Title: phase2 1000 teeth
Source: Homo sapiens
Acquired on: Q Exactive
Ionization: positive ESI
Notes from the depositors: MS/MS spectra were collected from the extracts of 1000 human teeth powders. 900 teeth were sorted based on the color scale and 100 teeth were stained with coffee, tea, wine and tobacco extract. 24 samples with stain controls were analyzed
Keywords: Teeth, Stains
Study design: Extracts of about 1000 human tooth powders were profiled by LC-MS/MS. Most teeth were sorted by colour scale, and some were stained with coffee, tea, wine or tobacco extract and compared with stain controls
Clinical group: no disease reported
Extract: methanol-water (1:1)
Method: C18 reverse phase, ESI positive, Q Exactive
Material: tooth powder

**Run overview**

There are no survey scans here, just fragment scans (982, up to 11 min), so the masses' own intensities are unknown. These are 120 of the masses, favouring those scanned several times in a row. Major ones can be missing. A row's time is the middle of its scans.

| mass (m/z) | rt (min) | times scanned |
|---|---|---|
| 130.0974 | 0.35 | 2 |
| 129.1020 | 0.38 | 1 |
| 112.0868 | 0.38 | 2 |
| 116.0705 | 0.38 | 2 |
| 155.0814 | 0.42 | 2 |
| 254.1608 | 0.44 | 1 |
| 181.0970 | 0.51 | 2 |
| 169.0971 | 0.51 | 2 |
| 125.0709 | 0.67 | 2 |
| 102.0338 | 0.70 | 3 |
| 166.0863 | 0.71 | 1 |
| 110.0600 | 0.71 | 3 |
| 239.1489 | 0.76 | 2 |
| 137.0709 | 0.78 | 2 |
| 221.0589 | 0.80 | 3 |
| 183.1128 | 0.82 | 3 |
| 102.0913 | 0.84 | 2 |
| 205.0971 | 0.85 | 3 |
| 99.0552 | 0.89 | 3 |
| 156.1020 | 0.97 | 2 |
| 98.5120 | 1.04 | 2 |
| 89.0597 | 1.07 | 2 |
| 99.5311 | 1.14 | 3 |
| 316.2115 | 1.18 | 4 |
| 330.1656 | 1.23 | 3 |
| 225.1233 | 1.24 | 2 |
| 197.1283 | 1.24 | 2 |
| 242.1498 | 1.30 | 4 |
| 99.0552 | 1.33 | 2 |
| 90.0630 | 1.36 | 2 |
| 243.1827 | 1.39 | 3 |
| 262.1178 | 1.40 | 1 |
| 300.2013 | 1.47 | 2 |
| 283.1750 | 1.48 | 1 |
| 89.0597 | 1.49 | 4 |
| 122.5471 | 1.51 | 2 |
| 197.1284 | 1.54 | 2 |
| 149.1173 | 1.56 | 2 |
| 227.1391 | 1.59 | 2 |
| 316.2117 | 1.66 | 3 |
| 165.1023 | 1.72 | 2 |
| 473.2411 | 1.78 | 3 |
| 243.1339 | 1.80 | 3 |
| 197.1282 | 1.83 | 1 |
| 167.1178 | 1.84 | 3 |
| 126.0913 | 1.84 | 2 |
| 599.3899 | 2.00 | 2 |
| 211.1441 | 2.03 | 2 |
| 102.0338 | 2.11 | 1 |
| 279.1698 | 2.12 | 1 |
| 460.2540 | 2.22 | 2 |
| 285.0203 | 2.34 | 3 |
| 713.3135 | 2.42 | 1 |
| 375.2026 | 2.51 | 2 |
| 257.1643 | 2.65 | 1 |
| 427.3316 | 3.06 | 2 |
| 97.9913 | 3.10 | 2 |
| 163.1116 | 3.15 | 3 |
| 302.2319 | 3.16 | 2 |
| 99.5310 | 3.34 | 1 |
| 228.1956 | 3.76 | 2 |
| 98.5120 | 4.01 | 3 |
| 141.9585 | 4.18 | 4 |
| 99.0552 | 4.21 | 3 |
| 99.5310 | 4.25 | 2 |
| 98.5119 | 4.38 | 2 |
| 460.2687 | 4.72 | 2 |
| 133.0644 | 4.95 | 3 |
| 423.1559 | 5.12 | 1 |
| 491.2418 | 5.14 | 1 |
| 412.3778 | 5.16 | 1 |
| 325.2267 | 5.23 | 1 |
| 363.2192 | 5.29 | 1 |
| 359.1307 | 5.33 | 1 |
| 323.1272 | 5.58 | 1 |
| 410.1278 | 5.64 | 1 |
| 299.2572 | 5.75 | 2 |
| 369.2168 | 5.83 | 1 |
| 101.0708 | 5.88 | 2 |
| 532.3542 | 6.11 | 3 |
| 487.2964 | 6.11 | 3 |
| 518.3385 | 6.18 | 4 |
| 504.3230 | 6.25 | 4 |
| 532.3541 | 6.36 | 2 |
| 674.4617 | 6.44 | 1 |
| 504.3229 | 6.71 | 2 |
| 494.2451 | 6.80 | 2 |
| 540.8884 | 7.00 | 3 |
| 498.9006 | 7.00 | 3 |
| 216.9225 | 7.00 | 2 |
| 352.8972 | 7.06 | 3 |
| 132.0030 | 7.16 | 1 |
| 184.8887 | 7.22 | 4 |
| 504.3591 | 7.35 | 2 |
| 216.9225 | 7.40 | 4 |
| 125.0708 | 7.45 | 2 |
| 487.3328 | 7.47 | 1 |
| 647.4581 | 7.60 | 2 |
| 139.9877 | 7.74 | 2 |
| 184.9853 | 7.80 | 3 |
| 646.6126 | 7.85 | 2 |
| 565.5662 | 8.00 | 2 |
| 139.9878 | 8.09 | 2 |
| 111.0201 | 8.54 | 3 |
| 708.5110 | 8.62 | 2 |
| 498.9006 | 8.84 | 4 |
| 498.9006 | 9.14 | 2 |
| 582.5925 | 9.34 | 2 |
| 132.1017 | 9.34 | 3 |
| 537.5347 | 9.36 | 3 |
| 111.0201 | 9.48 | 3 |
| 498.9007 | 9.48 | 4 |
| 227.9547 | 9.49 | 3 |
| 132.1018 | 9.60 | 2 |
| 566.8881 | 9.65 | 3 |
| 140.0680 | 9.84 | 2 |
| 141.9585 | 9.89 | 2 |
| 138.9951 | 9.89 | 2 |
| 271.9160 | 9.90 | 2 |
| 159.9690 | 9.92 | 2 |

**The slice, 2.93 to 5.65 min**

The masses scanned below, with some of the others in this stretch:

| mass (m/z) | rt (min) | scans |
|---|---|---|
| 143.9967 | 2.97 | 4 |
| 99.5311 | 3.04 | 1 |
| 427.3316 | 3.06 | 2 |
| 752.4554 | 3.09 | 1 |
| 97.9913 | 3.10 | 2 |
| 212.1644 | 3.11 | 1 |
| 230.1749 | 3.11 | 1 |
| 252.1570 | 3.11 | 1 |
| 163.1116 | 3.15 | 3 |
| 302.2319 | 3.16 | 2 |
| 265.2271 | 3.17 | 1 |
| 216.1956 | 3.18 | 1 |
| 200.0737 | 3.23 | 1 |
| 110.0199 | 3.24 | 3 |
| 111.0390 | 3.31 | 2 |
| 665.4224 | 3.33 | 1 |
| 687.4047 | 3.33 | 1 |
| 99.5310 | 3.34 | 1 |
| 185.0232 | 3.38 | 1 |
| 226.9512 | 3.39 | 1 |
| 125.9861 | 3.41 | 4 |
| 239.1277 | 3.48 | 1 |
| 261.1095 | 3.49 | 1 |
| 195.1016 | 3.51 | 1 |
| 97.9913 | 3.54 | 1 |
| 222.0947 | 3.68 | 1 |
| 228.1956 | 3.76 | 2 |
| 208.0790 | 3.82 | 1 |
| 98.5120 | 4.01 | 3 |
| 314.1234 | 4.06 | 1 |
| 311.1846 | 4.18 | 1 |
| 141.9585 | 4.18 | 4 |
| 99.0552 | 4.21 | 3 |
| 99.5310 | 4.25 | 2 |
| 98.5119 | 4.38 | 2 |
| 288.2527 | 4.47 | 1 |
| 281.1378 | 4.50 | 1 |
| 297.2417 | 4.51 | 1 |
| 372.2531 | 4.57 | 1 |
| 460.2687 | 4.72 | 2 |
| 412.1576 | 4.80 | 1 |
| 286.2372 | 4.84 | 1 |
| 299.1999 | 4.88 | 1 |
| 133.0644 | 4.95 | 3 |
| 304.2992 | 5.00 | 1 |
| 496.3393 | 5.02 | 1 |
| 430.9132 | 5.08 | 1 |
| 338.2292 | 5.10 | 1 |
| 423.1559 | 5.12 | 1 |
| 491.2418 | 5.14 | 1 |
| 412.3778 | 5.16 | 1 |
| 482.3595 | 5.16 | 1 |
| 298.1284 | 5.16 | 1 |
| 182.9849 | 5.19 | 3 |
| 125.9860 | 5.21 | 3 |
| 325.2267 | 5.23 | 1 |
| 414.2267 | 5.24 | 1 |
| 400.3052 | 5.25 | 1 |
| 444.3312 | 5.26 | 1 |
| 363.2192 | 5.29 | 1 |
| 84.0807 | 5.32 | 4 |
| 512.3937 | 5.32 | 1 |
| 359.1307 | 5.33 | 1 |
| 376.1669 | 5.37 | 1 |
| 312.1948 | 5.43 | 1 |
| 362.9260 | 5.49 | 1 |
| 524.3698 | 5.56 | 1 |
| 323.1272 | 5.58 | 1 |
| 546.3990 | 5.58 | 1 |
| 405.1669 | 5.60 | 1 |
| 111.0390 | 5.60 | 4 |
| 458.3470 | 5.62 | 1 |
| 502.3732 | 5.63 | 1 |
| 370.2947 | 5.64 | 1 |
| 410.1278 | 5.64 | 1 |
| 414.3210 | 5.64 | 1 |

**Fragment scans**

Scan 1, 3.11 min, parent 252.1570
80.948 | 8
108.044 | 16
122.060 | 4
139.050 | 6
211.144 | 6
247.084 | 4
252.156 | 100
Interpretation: Ion formula C12H23NNaO3+; adduct and structure open. Another ion of the same compound would help confirm this.

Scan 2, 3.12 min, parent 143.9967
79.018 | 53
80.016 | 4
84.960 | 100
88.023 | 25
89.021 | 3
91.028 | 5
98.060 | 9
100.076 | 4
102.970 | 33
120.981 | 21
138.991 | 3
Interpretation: Likely calcium adduct ion: CaC3H6NO3+.

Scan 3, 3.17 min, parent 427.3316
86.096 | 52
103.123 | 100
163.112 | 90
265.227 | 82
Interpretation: Likely formula C27H42N2O2 ([M+H]+, ion C27H43N2O2+). Likely class: Benzene and substituted derivatives.
Peak assignments: m/z 86.096 C5H12N+; m/z 103.123 C5H15N2+; m/z 163.112 C11H15O+; m/z 265.227 C16H29N2O+

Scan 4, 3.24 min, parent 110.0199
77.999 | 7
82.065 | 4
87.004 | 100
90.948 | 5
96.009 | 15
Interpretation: Reads as inorganic or metal-containing ion.

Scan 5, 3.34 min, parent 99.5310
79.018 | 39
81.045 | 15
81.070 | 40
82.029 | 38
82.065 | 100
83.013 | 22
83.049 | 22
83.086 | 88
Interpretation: No confident formula. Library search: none.

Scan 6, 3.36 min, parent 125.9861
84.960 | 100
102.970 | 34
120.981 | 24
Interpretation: Likely calcium adduct ion: CaC3H4NO2+.

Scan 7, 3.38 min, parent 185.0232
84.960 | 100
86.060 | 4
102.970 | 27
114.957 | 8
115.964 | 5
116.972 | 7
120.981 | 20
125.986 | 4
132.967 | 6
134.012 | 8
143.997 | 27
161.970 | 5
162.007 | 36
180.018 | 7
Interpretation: Likely calcium adduct ion: CaC5H9N2O3+.

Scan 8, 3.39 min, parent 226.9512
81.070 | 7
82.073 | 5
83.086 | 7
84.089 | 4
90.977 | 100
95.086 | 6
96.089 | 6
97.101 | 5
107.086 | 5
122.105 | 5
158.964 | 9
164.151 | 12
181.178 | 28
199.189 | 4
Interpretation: Reads as salt cluster ion. This scan alone may not settle the call.

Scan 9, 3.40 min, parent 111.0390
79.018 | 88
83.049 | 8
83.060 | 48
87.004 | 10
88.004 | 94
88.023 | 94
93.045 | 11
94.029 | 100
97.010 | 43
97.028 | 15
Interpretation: No confident formula. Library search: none.

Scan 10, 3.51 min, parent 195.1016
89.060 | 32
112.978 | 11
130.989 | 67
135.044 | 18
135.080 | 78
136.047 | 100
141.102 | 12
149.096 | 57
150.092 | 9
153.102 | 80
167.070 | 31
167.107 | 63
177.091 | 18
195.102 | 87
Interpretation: Likely formula C11H14O3 ([M+H]+, ion C11H15O3+).
Peak assignments: m/z 135.044 C8H7O2+; m/z 135.080 C9H11O+; m/z 149.096 C10H13O+; m/z 167.070 C9H11O3+; m/z 167.107 C10H15O2+; m/z 177.091 C11H13O2+; m/z 195.102 C11H15O3+ precursor

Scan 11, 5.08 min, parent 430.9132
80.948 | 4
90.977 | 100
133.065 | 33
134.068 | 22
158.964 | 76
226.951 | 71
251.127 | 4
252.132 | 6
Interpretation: Reads as salt cluster ion.

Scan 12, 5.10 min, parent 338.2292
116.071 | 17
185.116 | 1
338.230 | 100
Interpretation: [M+Na]+ of C17H33NO4; a weak lead is 3-hydroxy-2-(tetradecanoylamino)propanoic acid, CCCCCCCCCCCCCC(=O)NC(CO)C(=O)O or something close to it. Another ion of the same compound would help confirm this.
Peak assignments: m/z 116.071 C5H10NO2+; m/z 185.116 C8H18NaO3+; m/z 338.230 C17H33NNaO4+ precursor

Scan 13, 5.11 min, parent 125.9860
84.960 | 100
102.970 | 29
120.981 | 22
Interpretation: Likely calcium adduct ion: CaC3H4NO2+.

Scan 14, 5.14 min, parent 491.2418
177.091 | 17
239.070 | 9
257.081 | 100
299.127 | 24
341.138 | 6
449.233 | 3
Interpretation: Likely formula C30H34O6 ([M+H]+, ion C30H35O6+).
Peak assignments: m/z 177.091 C11H13O2+; m/z 239.070 C15H11O3+; m/z 257.081 C15H13O4+; m/z 299.127 C18H19O4+; m/z 341.138 C20H21O5+

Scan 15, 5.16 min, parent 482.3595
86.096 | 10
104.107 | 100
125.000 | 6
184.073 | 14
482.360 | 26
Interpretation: Likely the lipid LPC O-16:0 (C24H52NO6P, [M+H]+).
Peak assignments: m/z 86.096 C5H12N+; m/z 104.107 C5H14NO+; m/z 125.000 C2H6O4P+; m/z 184.073 C5H15NO4P+; m/z 482.360 C24H53NO6P+ precursor

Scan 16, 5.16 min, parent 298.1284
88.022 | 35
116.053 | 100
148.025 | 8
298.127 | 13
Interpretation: Tentative composition C15H24NOS2+.
Peak assignments: m/z 88.022 C3H6NS+; m/z 116.053 C5H10NS+; m/z 148.025 C5H10NS2+; m/z 298.127 C15H24NOS2+ precursor

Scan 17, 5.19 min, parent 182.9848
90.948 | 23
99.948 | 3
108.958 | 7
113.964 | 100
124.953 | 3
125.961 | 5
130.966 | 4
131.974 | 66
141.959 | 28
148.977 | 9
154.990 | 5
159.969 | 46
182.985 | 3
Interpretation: Likely iron adduct ion: FeC5H7N2O2+.

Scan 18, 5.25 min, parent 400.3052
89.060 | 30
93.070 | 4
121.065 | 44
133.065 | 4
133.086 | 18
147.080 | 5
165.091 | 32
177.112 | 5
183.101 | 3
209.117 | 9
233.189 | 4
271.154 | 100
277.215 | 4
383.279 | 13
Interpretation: [M+NH4]+ of C22H38O5, probably Triton X-45(n=4), CC(C)(C)CC(C)(C)c1ccc(OCCOCCOCCOCCO)cc1. Likely class: Benzene and substituted derivatives.
Peak assignments: m/z 121.065 C8H9O+; m/z 133.065 C9H9O+; m/z 147.080 C10H11O+; m/z 165.091 C10H13O2+; m/z 209.117 C12H17O3+; m/z 271.154 C14H23O5+ (*c1ccc(OCCOCCOCCOCCO)cc1); m/z 383.279 C22H39O5+
Chance of each structure for C22H38O5 [M+NH4]+: 79% Triton X-45(n=4), CC(C)(C)CC(C)(C)c1ccc(OCCOCCOCCOCCO)cc1; 21% not listed

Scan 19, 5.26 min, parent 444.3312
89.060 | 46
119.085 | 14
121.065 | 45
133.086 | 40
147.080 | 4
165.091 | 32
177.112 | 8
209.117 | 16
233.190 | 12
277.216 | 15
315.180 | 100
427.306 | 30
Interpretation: [M+NH4]+ of C24H42O6, probably CC(C)(C)CC(C)(C)c1ccc(OCCOCCOCCOCCOCCO)cc1. Likely class: Benzene and substituted derivatives.
Peak assignments: m/z 119.085 C9H11+; m/z 121.065 C8H9O+; m/z 165.091 C10H13O2+; m/z 209.117 C12H17O3+; m/z 233.190 C16H25O+ (*CCOc1ccc(C(C)(C)CC(C)(C)C)cc1); m/z 315.180 C16H27O6+ (*c1ccc(OCCOCCOCCOCCOCCO)cc1); m/z 427.306 C24H43O6+
Chance of each structure for C24H42O6 [M+NH4]+: 76% CC(C)(C)CC(C)(C)c1ccc(OCCOCCOCCOCCOCCO)cc1; 24% not listed

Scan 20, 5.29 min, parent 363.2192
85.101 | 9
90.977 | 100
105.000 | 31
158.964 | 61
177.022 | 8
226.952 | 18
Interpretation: Ion formula C18H35O5S+; adduct and structure open. This scan alone may not settle the call. Some main peaks are unassigned, so the spectrum may be mixed.

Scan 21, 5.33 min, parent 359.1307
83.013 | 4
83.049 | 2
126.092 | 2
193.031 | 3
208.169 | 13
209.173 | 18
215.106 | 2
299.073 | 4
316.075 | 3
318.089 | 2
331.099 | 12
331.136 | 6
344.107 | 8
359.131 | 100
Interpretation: Precursor loses CO to 331.136, C2H4 to 331.099. Small ions: 126.092 C7H12NO+, 83.013 C4H3O2+. No confident formula. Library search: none.

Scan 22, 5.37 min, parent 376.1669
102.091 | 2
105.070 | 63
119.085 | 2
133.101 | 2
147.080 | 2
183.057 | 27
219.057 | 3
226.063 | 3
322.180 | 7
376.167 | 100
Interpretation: Likely formula C21H26ClNO3 ([M+H]+, ion C21H27ClNO3+). Likely class: Prenol lipids.
Peak assignments: m/z 105.070 C8H9+; m/z 183.057 C10H12ClO+; m/z 219.057 C13H12ClO+; m/z 226.063 C11H13ClNO2+; m/z 322.180 C21H24NO2+; m/z 376.167 C21H27ClNO3+ precursor

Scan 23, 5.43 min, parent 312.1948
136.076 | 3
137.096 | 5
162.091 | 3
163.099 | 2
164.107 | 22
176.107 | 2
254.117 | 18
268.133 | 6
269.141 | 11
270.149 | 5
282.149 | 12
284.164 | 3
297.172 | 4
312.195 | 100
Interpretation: [M+H]+ of C20H25NO2; a weak lead is CC1=CC(=O)C(C(C)C)=CC1=Nc1cc(C(C)C)c(O)cc1C or something close to it.
Peak assignments: m/z 136.076 C8H10NO+; m/z 137.096 C9H13O+; m/z 162.091 C10H12NO+; m/z 163.099 C10H13NO+•; m/z 164.107 C10H14NO+; m/z 176.107 C11H14NO+; m/z 254.117 C16H16NO2+; m/z 268.133 C17H18NO2+; m/z 269.141 C17H19NO2+•; m/z 270.149 C17H20NO2+; m/z 282.149 C18H20NO2+; m/z 284.164 C18H22NO2+; m/z 297.172 C19H23NO2+•; m/z 312.195 C20H26NO2+ precursor
Chance of each structure for C20H25NO2 [M+H]+: 41% CC1=CC(=O)C(C(C)C)=CC1=Nc1cc(C(C)C)c(O)cc1C; 59% not listed

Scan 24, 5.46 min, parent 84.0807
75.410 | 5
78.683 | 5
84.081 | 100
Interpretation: Tentative composition C5H10N+. This scan alone may not settle the call.

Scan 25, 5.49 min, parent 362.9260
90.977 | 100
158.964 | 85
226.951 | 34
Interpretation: Reads as salt cluster ion.

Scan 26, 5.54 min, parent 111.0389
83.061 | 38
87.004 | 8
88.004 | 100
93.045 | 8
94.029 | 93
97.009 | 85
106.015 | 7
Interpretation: No confident formula. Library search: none.

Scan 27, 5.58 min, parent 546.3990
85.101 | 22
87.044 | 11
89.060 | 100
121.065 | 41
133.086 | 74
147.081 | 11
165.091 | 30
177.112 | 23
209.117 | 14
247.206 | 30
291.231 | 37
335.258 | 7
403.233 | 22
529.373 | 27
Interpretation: [M+NH4]+ of C29H52O8; a weak lead is CCCCCCCCCc1ccc(OCCOCCOCCOCCOCCOCCOCCO)cc1 or something close to it. Likely class: Benzene and substituted derivatives.
Peak assignments: m/z 85.101 C6H13+; m/z 87.044 C4H7O2+; m/z 121.065 C8H9O+; m/z 147.081 C10H11O+; m/z 165.091 C10H13O2+; m/z 209.117 C12H17O3+; m/z 247.206 C17H27O+; m/z 291.231 C19H31O2+; m/z 403.233 C20H35O8+; m/z 529.373 C29H53O8+
Chance of each structure for C29H52O8 [M+NH4]+: 22% CCCCCCCCCc1ccc(OCCOCCOCCOCCOCCOCCOCCO)cc1; 18% CCCCCCC(C)(C)c1ccc(OCCOCCOCCOCCOCCOCCOCCO)cc1; 60% not listed

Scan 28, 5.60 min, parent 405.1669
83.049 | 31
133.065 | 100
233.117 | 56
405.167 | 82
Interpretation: Tentative composition C23H26NaO5+. This scan alone may not settle the call.
Peak assignments: m/z 83.049 C5H7O+; m/z 133.065 C9H9O+; m/z 233.117 C14H17O3+; m/z 405.167 C23H26NaO5+ precursor
Chance of each structure for C23H26O5 [M+Na]+: 13% COc1ccc(C2CC(=O)c3c(OC)cc(OC)c(CC=C(C)C)c3O2)cc1; 87% not listed

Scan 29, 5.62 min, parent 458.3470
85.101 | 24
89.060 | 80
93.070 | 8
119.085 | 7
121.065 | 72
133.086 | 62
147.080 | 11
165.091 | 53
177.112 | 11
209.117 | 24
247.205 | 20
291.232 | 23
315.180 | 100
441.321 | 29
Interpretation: Likely formula C25H44O6 ([M+NH4]+, ion C25H48NO6+). Likely class: Benzene and substituted derivatives.
Peak assignments: m/z 85.101 C6H13+; m/z 93.070 C7H9+; m/z 119.085 C9H11+; m/z 121.065 C8H9O+; m/z 147.080 C10H11O+; m/z 165.091 C10H13O2+; m/z 209.117 C12H17O3+; m/z 247.205 C17H27O+; m/z 315.180 C16H27O6+; m/z 441.321 C25H45O6+
Chance of each structure for C25H44O6 [M+NH4]+: 28% CCCCCCC(C)(C)c1ccc(OCCOCCOCCOCCOCCO)cc1; 14% CCCCCCCCCc1ccc(OCCOCCOCCOCCOCCO)cc1; 58% not listed

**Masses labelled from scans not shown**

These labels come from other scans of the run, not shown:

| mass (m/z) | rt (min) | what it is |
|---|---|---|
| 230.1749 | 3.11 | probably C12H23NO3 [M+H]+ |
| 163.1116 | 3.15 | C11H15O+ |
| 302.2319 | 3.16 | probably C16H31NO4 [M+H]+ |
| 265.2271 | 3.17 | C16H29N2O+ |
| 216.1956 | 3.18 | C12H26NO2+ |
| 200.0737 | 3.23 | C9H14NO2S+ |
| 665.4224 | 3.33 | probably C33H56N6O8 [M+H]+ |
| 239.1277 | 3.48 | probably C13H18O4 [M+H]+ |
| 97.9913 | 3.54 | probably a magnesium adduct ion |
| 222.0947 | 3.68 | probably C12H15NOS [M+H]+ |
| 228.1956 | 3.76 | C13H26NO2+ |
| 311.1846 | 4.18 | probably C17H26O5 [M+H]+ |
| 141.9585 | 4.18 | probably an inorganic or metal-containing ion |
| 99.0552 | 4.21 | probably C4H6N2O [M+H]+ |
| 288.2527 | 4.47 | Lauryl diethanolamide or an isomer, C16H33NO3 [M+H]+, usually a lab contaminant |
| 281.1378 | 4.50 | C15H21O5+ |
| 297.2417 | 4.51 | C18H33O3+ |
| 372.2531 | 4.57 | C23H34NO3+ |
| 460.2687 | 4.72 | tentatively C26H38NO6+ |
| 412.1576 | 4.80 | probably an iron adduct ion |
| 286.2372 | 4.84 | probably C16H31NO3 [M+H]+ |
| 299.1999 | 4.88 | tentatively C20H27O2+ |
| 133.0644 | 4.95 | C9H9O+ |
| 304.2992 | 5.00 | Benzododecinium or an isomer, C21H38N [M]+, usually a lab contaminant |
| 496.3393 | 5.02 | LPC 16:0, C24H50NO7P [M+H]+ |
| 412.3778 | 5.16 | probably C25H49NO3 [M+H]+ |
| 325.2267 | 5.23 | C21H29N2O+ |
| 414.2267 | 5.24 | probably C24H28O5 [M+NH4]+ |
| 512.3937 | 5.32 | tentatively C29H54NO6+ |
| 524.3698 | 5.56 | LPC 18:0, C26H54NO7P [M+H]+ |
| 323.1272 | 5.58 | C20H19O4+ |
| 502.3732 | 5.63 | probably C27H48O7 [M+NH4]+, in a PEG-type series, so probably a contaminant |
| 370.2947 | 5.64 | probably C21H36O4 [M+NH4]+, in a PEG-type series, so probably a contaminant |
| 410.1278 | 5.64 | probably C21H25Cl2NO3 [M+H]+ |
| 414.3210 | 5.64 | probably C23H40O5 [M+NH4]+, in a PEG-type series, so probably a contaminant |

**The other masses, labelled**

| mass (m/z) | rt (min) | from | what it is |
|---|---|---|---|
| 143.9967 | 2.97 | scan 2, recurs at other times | probably a calcium adduct ion (perhaps background, or a peak's tail) |
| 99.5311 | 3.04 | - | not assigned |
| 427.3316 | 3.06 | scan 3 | probably C27H42N2O2 [M+H]+ |
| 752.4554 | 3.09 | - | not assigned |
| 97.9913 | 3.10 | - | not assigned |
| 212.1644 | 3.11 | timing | probably [M+H-H2O]+ of the molecule that gives 230.1749 (C12H23NO3) |
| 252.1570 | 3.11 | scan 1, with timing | probably [M+Na]+ of the molecule that gives 230.1749 (C12H23NO3) |
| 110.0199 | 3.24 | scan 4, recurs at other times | probably an inorganic or metal-containing ion (perhaps background, or a peak's tail) |
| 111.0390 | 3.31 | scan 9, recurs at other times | not assigned (perhaps background, or a peak's tail) |
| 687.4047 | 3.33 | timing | probably [M+Na]+ of the molecule that gives 665.4224 (C33H56N6O8) |
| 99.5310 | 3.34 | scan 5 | not assigned |
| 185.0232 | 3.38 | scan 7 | probably a calcium adduct ion |
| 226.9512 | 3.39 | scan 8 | probably a salt cluster ion |
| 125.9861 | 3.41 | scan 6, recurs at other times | probably a calcium adduct ion (perhaps background, or a peak's tail) |
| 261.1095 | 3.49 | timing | probably [M+Na]+ of the molecule that gives 239.1277 (C13H18O4) |
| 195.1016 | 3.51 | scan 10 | probably C11H14O3 [M+H]+ |
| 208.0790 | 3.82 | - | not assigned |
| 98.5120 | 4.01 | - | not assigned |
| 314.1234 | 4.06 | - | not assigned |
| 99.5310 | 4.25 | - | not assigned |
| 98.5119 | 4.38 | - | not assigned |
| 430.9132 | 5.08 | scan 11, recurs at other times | probably a salt cluster ion (perhaps background, or a peak's tail) |
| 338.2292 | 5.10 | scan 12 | tentatively 3-hydroxy-2-(tetradecanoylamino)propanoic acid or an isomer, C17H33NO4 [M+Na]+ |
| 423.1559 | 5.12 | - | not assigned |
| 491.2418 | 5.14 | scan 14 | probably C30H34O6 [M+H]+ |
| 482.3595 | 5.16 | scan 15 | likely LPC O-16:0, C24H52NO6P [M+H]+ |
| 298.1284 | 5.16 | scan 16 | tentatively C15H24NOS2+ |
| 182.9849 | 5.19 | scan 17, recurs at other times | probably an iron adduct ion (perhaps background, or a peak's tail) |
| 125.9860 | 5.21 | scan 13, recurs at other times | probably a calcium adduct ion (perhaps background, or a peak's tail) |
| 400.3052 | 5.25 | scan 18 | likely Triton X-45(n=4), C22H38O5 [M+NH4]+, usually a lab contaminant |
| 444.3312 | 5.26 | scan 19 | likely CC(C)(C)CC(C)(C)c1ccc(OCCOCCOCCOCCOCCO)cc1, C24H42O6 [M+NH4]+, usually a lab contaminant |
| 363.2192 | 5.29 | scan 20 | probably C18H35O5S+ (the spectrum may be mixed) |
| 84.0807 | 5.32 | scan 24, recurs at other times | tentatively C5H10N+ (perhaps background, or a peak's tail) |
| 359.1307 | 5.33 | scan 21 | not assigned |
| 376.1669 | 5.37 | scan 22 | probably C21H26ClNO3 [M+H]+ |
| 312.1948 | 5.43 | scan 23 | tentatively CC1=CC(=O)C(C(C)C)=CC1=Nc1cc(C(C)C)c(O)cc1C or an isomer, C20H25NO2 [M+H]+ |
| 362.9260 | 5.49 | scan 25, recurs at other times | probably a salt cluster ion (perhaps background, or a peak's tail) |
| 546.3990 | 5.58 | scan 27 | tentatively CCCCCCCCCc1ccc(OCCOCCOCCOCCOCCOCCOCCO)cc1 or an isomer, C29H52O8 [M+NH4]+, usually a lab contaminant |
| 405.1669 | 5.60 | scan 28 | tentatively C23H26NaO5+ |
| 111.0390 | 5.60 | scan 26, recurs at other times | not assigned (perhaps background, or a peak's tail) |
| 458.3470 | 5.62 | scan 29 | probably C25H44O6 [M+NH4]+, in a PEG-type series, so probably a contaminant |

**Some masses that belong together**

- At 3.11 min, 3 masses probably come from one molecule, C12H23NO3: 230.1749 [M+H]+, 252.1570 [M+Na]+ and 212.1644 [M+H-H2O]+.
- At 3.33 min, 2 masses probably come from one molecule, C33H56N6O8: 665.4224 [M+H]+ and 687.4047 [M+Na]+.
- At 3.48 min, 2 masses probably come from one molecule, C13H18O4: 239.1277 [M+H]+ and 261.1095 [M+Na]+.